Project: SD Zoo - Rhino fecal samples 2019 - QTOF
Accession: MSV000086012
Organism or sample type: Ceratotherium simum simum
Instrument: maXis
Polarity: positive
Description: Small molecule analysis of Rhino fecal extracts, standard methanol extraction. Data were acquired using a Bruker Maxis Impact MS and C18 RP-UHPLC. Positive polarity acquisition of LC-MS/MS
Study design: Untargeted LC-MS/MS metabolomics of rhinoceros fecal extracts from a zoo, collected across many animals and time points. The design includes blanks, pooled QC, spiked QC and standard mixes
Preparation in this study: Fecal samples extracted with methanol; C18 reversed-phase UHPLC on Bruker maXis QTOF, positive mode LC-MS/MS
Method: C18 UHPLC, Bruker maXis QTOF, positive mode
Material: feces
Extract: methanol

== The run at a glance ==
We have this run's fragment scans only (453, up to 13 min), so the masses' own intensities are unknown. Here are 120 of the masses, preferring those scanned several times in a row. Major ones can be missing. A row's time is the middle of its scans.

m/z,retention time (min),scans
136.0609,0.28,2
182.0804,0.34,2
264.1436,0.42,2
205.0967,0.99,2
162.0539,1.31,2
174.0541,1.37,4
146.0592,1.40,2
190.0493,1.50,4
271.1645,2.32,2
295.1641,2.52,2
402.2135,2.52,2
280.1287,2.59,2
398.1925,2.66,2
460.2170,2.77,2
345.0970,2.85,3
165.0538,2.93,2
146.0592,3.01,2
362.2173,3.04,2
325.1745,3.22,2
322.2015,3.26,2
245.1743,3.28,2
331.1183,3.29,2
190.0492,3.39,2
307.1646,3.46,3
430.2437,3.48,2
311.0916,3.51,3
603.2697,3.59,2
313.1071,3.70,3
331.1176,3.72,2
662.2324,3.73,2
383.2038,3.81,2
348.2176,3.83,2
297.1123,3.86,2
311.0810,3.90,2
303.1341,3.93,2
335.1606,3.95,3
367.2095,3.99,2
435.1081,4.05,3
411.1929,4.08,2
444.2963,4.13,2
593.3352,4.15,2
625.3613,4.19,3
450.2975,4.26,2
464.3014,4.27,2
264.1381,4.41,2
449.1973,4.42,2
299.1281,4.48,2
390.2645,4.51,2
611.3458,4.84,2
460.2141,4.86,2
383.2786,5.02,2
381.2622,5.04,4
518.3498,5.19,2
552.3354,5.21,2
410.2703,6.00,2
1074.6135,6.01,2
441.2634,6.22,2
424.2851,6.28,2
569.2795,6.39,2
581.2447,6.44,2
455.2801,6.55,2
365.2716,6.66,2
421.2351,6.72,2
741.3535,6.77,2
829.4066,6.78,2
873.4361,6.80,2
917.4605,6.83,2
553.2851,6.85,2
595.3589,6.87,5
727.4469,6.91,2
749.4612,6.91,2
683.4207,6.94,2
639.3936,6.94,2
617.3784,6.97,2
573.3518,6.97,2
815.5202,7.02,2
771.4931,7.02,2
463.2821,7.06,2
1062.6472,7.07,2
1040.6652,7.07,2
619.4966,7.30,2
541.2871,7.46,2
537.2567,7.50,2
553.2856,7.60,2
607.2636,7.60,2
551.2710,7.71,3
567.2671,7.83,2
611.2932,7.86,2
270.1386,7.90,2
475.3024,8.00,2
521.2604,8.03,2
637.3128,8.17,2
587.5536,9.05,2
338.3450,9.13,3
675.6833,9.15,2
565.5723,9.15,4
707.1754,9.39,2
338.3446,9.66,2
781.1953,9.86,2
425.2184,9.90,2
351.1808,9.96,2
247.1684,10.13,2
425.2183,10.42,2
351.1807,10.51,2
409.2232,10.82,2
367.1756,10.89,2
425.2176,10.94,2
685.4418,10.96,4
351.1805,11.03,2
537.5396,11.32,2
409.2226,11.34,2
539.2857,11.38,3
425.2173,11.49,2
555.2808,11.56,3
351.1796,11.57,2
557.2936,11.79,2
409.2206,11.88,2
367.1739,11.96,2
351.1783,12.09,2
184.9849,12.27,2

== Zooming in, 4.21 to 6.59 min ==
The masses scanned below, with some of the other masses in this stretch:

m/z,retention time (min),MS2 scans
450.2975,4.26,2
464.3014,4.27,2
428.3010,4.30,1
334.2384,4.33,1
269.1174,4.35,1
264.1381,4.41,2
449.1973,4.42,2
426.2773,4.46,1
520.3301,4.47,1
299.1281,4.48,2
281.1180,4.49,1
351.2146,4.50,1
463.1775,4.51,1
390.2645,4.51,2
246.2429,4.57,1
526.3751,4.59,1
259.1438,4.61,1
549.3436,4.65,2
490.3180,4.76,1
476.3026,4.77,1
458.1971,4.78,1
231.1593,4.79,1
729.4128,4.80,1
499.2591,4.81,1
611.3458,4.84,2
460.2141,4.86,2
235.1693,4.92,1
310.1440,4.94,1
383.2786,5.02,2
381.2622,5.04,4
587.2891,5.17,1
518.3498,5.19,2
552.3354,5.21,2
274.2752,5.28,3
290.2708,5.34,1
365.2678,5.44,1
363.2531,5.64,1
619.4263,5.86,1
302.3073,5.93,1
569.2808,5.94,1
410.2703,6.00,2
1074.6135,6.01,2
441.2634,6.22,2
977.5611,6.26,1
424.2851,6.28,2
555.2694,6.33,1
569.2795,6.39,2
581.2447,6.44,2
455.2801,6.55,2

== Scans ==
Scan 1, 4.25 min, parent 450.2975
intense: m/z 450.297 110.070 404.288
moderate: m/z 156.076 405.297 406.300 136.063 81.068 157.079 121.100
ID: Likely formula C24H39N3O5 ([M+H]+, ion C24H40N3O5+). Confidence 0.74.
Peak assignments:
450.297 = C24H40N3O5+ (precursor)
406.300 = C23H40N3O3+
404.288 = C23H38N3O3+
156.076 = C6H10N3O2+
121.100 = C9H13+
110.070 = C5H8N3+
81.068 = C6H9+

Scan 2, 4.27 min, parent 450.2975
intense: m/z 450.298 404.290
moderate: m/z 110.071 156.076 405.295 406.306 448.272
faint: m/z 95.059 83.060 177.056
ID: Likely formula C24H39N3O5 ([M+H]+, ion C24H40N3O5+). A better scan would help confirm this. Confidence 0.74.
Peak assignments:
450.298 = C24H40N3O5+ (precursor)
406.306 = C23H40N3O3+
404.290 = C23H38N3O3+
156.076 = C6H10N3O2+
110.071 = C5H8N3+
95.059 = C5H7N2+
83.060 = C4H7N2+

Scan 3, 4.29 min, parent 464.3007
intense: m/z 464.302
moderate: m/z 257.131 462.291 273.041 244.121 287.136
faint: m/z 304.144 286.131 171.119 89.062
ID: Tentative composition C26H42NO6+. A better scan would help confirm this.

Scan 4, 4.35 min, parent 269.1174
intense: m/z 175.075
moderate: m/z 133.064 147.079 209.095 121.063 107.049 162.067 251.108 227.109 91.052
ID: Ion formula C17H17O3+; adduct and structure open. Confidence 1.00.
Peak assignments:
251.108 = C17H15O2+
209.095 = C15H13O+
175.075 = C11H11O2+
147.079 = C10H11O+
133.064 = C9H9O+
121.063 = C8H9O+
107.049 = C7H7O+
91.052 = C7H7+

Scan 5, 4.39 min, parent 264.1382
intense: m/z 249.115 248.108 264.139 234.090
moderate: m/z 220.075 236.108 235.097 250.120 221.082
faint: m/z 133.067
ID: Likely calcium adduct ion: CaC14H24O2+. Confidence 0.81.

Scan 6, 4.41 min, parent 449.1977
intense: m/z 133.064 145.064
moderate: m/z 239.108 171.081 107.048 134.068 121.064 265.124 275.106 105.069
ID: Likely formula C27H28O6 ([M+H]+, ion C27H29O6+). A better scan would help confirm this. Confidence 0.78.
Peak assignments:
275.106 = C19H15O2+
239.108 = C16H15O2+
171.081 = C12H11O+
145.064 = C10H9O+
133.064 = C9H9O+
121.064 = C8H9O+
107.048 = C7H7O+
105.069 = C8H9+

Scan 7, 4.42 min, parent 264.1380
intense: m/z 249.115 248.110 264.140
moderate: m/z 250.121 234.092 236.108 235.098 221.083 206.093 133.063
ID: Likely calcium adduct ion: CaC14H24O2+. Confidence 0.81.

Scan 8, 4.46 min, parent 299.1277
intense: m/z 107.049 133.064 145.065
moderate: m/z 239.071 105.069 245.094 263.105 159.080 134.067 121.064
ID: Formula C18H18O4, ion [M+H]+. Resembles Enterolactone (O=C1OCC(Cc2cccc(O)c2)C1Cc1cccc(O)c1) but not peak for peak; possibly an isomer.
Peak assignments:
263.105 = C18H15O2+
245.094 = C18H13O+
159.080 = C11H11O+
145.065 = C10H9O+
133.064 = C9H9O+
121.064 = C8H9O+
107.049 = C7H7O+
105.069 = C8H9+

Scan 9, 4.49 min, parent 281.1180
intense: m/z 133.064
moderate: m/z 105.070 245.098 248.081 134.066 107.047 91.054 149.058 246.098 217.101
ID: Ion formula C18H17O3+; adduct and structure open. Confidence 1.00.
Peak assignments:
217.101 = C17H13+
149.058 = C9H9O2+
133.064 = C9H9O+
107.047 = C7H7O+
105.070 = C8H9+
91.054 = C7H7+

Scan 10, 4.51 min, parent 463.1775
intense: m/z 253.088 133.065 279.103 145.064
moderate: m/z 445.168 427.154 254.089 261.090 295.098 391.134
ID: Ion formula C27H27O7+; adduct and structure open. Confidence 0.95.
Peak assignments:
427.154 = C27H23O5+
391.134 = C27H19O3+
295.098 = C18H15O4+
261.090 = C18H13O2+
145.064 = C10H9O+
133.065 = C9H9O+

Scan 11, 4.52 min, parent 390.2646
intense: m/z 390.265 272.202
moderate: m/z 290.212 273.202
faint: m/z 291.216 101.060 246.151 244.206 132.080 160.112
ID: Likely formula C23H35NO4 ([M+H]+, ion C23H36NO4+). Confidence 0.79.
Peak assignments:
290.212 = C18H28NO2+
273.202 = C15H29O4+
272.202 = C18H26NO+
244.206 = C17H26N+
160.112 = C11H14N+
132.080 = C9H10N+
101.060 = C5H9O2+

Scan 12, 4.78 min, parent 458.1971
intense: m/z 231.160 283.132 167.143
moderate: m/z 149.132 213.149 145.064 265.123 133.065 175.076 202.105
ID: Fragments with one fitting formula: 149.132 C11H17+. Ranked ion formulas (unconfirmed): C20H32N3O7S+, score 0.13. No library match.

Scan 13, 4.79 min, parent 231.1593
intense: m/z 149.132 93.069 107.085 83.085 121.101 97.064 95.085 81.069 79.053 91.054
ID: Level 3: C12H22O4 | [M+H]+ | Dodecanedioic acid or isomer | O=C(O)CCCCCCCCCCC(=O)O Branching and double-bond position are not determined by this spectrum.
Peak assignments:
149.132 = C11H17+
121.101 = C9H13+
107.085 = C8H11+
97.064 = C6H9O+
95.085 = C7H11+
93.069 = C7H9+
91.054 = C7H7+
83.085 = C6H11+
81.069 = C6H9+
79.053 = C6H7+

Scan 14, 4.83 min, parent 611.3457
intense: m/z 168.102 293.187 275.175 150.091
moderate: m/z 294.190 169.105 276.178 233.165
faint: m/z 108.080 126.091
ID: Tentative composition C33H47N4O7+. Confidence 0.85.
Peak assignments:
233.165 = C14H21N2O+
168.102 = C9H14NO2+
150.091 = C9H12NO+
108.080 = C7H10N+

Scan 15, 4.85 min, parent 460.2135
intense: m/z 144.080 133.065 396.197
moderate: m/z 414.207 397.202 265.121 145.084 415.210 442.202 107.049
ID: Tentative composition C28H30NO5+. Confidence 0.84.
Peak assignments:
442.202 = C28H28NO4+
414.207 = C27H28NO3+
396.197 = C27H26NO2+
265.121 = C18H17O2+
144.080 = C10H10N+
133.065 = C9H9O+
107.049 = C7H7O+

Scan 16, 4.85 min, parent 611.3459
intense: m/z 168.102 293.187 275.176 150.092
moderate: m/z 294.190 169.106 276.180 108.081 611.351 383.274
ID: Likely formula C33H46N4O7 ([M+H]+, ion C33H47N4O7+). Confidence 0.83.
Peak assignments:
168.102 = C9H14NO2+
150.092 = C9H12NO+
108.081 = C7H10N+

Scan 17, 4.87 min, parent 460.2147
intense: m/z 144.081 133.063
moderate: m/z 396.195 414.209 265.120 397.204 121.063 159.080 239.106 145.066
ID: Tentative composition C28H30NO5+. A better scan would help confirm this. Confidence 0.81.
Peak assignments:
396.195 = C27H26NO2+
265.120 = C18H17O2+
239.106 = C16H15O2+
159.080 = C11H11O+
145.066 = C10H9O+
144.081 = C10H10N+
133.063 = C9H9O+
121.063 = C8H9O+

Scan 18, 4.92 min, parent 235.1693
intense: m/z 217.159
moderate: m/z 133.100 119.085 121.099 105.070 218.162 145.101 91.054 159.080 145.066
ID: Likely formula C15H22O2 ([M+H]+, ion C15H23O2+). Confidence 0.89.
Peak assignments:
217.159 = C15H21O+
145.101 = C11H13+
133.100 = C10H13+
121.099 = C9H13+
119.085 = C9H11+
105.070 = C8H9+
91.054 = C7H7+

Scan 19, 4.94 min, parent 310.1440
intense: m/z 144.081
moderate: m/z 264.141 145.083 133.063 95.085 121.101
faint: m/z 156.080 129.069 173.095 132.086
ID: Likely formula C19H19NO3 ([M+H]+, ion C19H20NO3+). Confidence 0.88.
Peak assignments:
173.095 = C12H13O+
156.080 = C11H10N+
144.081 = C10H10N+
133.063 = C9H9O+
129.069 = C10H9+
121.101 = C9H13+
95.085 = C7H11+

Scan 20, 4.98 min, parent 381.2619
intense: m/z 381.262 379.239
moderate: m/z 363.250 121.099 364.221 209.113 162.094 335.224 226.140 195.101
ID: Tentative composition C23H35F2O2+. A better scan would help confirm this.

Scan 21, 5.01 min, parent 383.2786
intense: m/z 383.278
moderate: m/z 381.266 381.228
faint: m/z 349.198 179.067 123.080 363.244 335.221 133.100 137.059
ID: Ion formula C22H39O5+; adduct and structure open. A better scan would help confirm this.

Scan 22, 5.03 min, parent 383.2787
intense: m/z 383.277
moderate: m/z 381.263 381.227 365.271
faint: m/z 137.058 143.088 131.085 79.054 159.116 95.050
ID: Tentative composition C22H39O5+. A better scan would help confirm this.

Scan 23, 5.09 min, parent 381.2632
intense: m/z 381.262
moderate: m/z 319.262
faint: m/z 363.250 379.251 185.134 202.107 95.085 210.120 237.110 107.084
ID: Tentative composition C20H38NaO5+. A better scan would help confirm this. Confidence 0.70.
Peak assignments:
381.262 = C20H38NaO5+ (precursor)
363.250 = C20H36NaO4+
319.262 = C19H36NaO2+
237.110 = C11H18NaO4+
107.084 = C8H11+
95.085 = C7H11+

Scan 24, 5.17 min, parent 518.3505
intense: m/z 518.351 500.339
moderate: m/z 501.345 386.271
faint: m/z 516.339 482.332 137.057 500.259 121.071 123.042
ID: Tentative composition C30H48NO6+. A better scan would help confirm this. Confidence 0.76.
Peak assignments:
500.339 = C30H46NO5+
386.271 = C24H36NO3+
137.057 = C8H9O2+
123.042 = C7H7O2+

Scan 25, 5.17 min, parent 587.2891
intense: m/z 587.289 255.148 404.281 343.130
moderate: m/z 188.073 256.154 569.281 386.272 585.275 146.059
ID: Tentative composition C33H39N4O6+. A better scan would help confirm this. Confidence 0.60.
Peak assignments:
587.289 = C33H39N4O6+ (precursor)
255.148 = C16H19N2O+
146.059 = C9H8NO+
Chance of each structure for C33H38N4O6 [M+H]+:
CC=C1C(=Cc2[nH]c(C=c3[nH]c(=CC4=NC(=O)C(CC)=C4C)c(C)c3CCC(=O)O)c(CCC(=O)O)c2C)N=C(O)C1C 0.05
C=Cc1c(CC2=NC(=O)C(CCC(=O)O)=C2C)[nH]c(Cc2[nH]c(CC3=NC(=O)C(CCC(=O)O)=C3C)c(C)c2CC)c1C 0.04
C=CC1=C(C)C(=Cc2[nH]c(Cc3[nH]c(C=C4NC(=O)C(C=C)=C4C)c(C)c3CCC(O)O)c(CCC(=O)O)c2C)NC1=O 0.03
none of these 0.88

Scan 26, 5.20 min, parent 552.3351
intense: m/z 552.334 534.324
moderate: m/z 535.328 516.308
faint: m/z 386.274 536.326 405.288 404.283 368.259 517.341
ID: Tentative composition C33H46NO6+. Confidence 0.82.
Peak assignments:
552.334 = C33H46NO6+ (precursor)
534.324 = C33H44NO5+
516.308 = C33H42NO4+
368.259 = C24H34NO2+

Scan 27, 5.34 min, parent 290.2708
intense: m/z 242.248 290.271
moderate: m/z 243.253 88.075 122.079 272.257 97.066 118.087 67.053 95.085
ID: Likely formula C16H35NO3 ([M+H]+, ion C16H36NO3+). Confidence 0.80.
Peak assignments:
272.257 = C16H34NO2+
242.248 = C15H32NO+
122.079 = C4H12NO3+
118.087 = C5H12NO2+
97.066 = C6H9O+
95.085 = C7H11+
88.075 = C4H10NO+
67.053 = C5H7+
Chance of each structure for C16H35NO3 [M+H]+:
N,N-bis(2-hydroxyethyl)dodecan-1-amine oxide, CCCCCCCCCCCC[N+]([O-])(CCO)CCO 0.46
none of these 0.54

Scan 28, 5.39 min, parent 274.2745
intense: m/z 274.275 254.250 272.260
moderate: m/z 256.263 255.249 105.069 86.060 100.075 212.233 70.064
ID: Ion formula C16H36NO2+; adduct and structure open.

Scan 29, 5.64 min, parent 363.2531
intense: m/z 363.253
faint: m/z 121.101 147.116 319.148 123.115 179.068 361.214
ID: Tentative composition C22H35O4+. Confidence 0.65.
Peak assignments:
363.253 = C22H35O4+ (precursor)
179.068 = C10H11O3+
147.116 = C11H15+
123.115 = C9H15+
121.101 = C9H13+
Chance of each structure for C22H34O4 [M+H]+:
Rotundifuran, CC(=O)OC1CC(C)C(O)(CCc2ccoc2)C2(C)CCCC(C)(C)C12 0.39
CC1C2(CC3C(C)(C)CCCC3(C)C1(O)CCc1ccoc1)OCCO2 0.06
none of these 0.55

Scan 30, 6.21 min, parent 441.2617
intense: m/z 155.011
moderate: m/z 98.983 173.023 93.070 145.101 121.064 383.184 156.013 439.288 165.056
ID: Tentative composition C20H42O8P+.

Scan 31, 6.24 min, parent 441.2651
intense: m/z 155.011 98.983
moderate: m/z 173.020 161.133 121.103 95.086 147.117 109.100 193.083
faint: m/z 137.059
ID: Tentative composition C20H42O8P+. A better scan would help confirm this.

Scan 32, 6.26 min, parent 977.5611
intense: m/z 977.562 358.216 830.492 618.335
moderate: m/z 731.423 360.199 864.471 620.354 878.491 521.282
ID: No formula scored well. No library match.

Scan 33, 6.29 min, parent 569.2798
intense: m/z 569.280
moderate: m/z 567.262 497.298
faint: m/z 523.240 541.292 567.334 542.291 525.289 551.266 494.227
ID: Losses from the precursor: H2O to 551.266, CO2 to 525.289, C2H6O to 523.240. Ranked ion formulas (unconfirmed): C29H42N2NaO8+, score 0.24. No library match.

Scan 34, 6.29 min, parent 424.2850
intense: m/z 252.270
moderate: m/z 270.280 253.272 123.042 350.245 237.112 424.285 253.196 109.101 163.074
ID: Likely formula C20H42NO6P ([M+H]+, ion C20H43NO6P+). Confidence 0.85.
Peak assignments:
350.245 = C17H37NO4P+
270.280 = C17H36NO+
252.270 = C17H34N+
163.074 = C10H11O2+
123.042 = C7H7O2+
109.101 = C8H13+

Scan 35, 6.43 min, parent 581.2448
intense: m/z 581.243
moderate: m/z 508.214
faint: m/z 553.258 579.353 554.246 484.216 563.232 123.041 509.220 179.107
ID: Losses from the precursor: H2O to 563.232. Ranked ion formulas (unconfirmed): C35H32F3N4O+, score 0.54; C29H38N2NaO9+, score 0.46. If right, neutral C35H31F3N4O, [M+H]+. Assuming C35H32F3N4O+: assigned ions: 563.232 C35H30F3N4+, 553.258 C34H32F3N4+, 508.214 C32H28F2N3O+, 123.041 C5H6F3+. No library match.

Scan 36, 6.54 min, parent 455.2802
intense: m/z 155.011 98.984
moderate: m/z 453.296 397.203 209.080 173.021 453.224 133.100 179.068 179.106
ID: Tentative composition C21H44O8P+.

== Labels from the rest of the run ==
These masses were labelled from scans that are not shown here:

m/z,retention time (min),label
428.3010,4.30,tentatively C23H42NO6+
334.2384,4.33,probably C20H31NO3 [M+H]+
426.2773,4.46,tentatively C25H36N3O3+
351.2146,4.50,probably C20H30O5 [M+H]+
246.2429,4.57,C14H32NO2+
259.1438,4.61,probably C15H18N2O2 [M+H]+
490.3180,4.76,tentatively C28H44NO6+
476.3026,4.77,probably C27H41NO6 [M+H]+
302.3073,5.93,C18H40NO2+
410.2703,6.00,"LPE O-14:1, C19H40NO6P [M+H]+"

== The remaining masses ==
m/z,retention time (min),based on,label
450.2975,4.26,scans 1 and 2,probably C24H39N3O5 [M+H]+
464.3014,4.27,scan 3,tentatively C26H42NO6+
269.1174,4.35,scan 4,C17H17O3+
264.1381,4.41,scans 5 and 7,probably a calcium adduct ion
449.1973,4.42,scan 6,probably C27H28O6 [M+H]+
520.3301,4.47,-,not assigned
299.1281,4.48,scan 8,"tentatively Enterolactone or an isomer, C18H18O4 [M+H]+"
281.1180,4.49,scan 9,C18H17O3+
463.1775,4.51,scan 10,C27H27O7+
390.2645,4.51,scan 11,probably C23H35NO4 [M+H]+
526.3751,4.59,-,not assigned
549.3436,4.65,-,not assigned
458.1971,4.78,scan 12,not assigned
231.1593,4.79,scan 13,"tentatively Dodecanedioic acid or an isomer, C12H22O4 [M+H]+"
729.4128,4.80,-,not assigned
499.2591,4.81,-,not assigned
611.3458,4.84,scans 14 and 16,probably C33H46N4O7 [M+H]+
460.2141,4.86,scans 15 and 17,tentatively C28H30NO5+
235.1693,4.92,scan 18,probably C15H22O2 [M+H]+
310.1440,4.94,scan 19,probably C19H19NO3 [M+H]+
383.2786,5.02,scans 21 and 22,probably C22H39O5+
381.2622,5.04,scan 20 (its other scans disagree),tentatively C23H35F2O2+
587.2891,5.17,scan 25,tentatively C33H39N4O6+
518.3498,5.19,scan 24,tentatively C30H48NO6+
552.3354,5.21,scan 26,tentatively C33H46NO6+
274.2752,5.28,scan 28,probably C16H36NO2+
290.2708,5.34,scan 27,probably C16H35NO3 [M+H]+
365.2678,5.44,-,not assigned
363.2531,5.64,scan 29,tentatively C22H35O4+
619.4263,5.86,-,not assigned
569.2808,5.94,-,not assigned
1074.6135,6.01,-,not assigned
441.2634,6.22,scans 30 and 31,tentatively C20H42O8P+
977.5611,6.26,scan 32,not assigned
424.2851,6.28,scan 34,probably C20H42NO6P [M+H]+
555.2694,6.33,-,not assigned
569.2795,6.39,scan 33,not assigned
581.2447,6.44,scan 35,not assigned
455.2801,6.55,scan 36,tentatively C21H44O8P+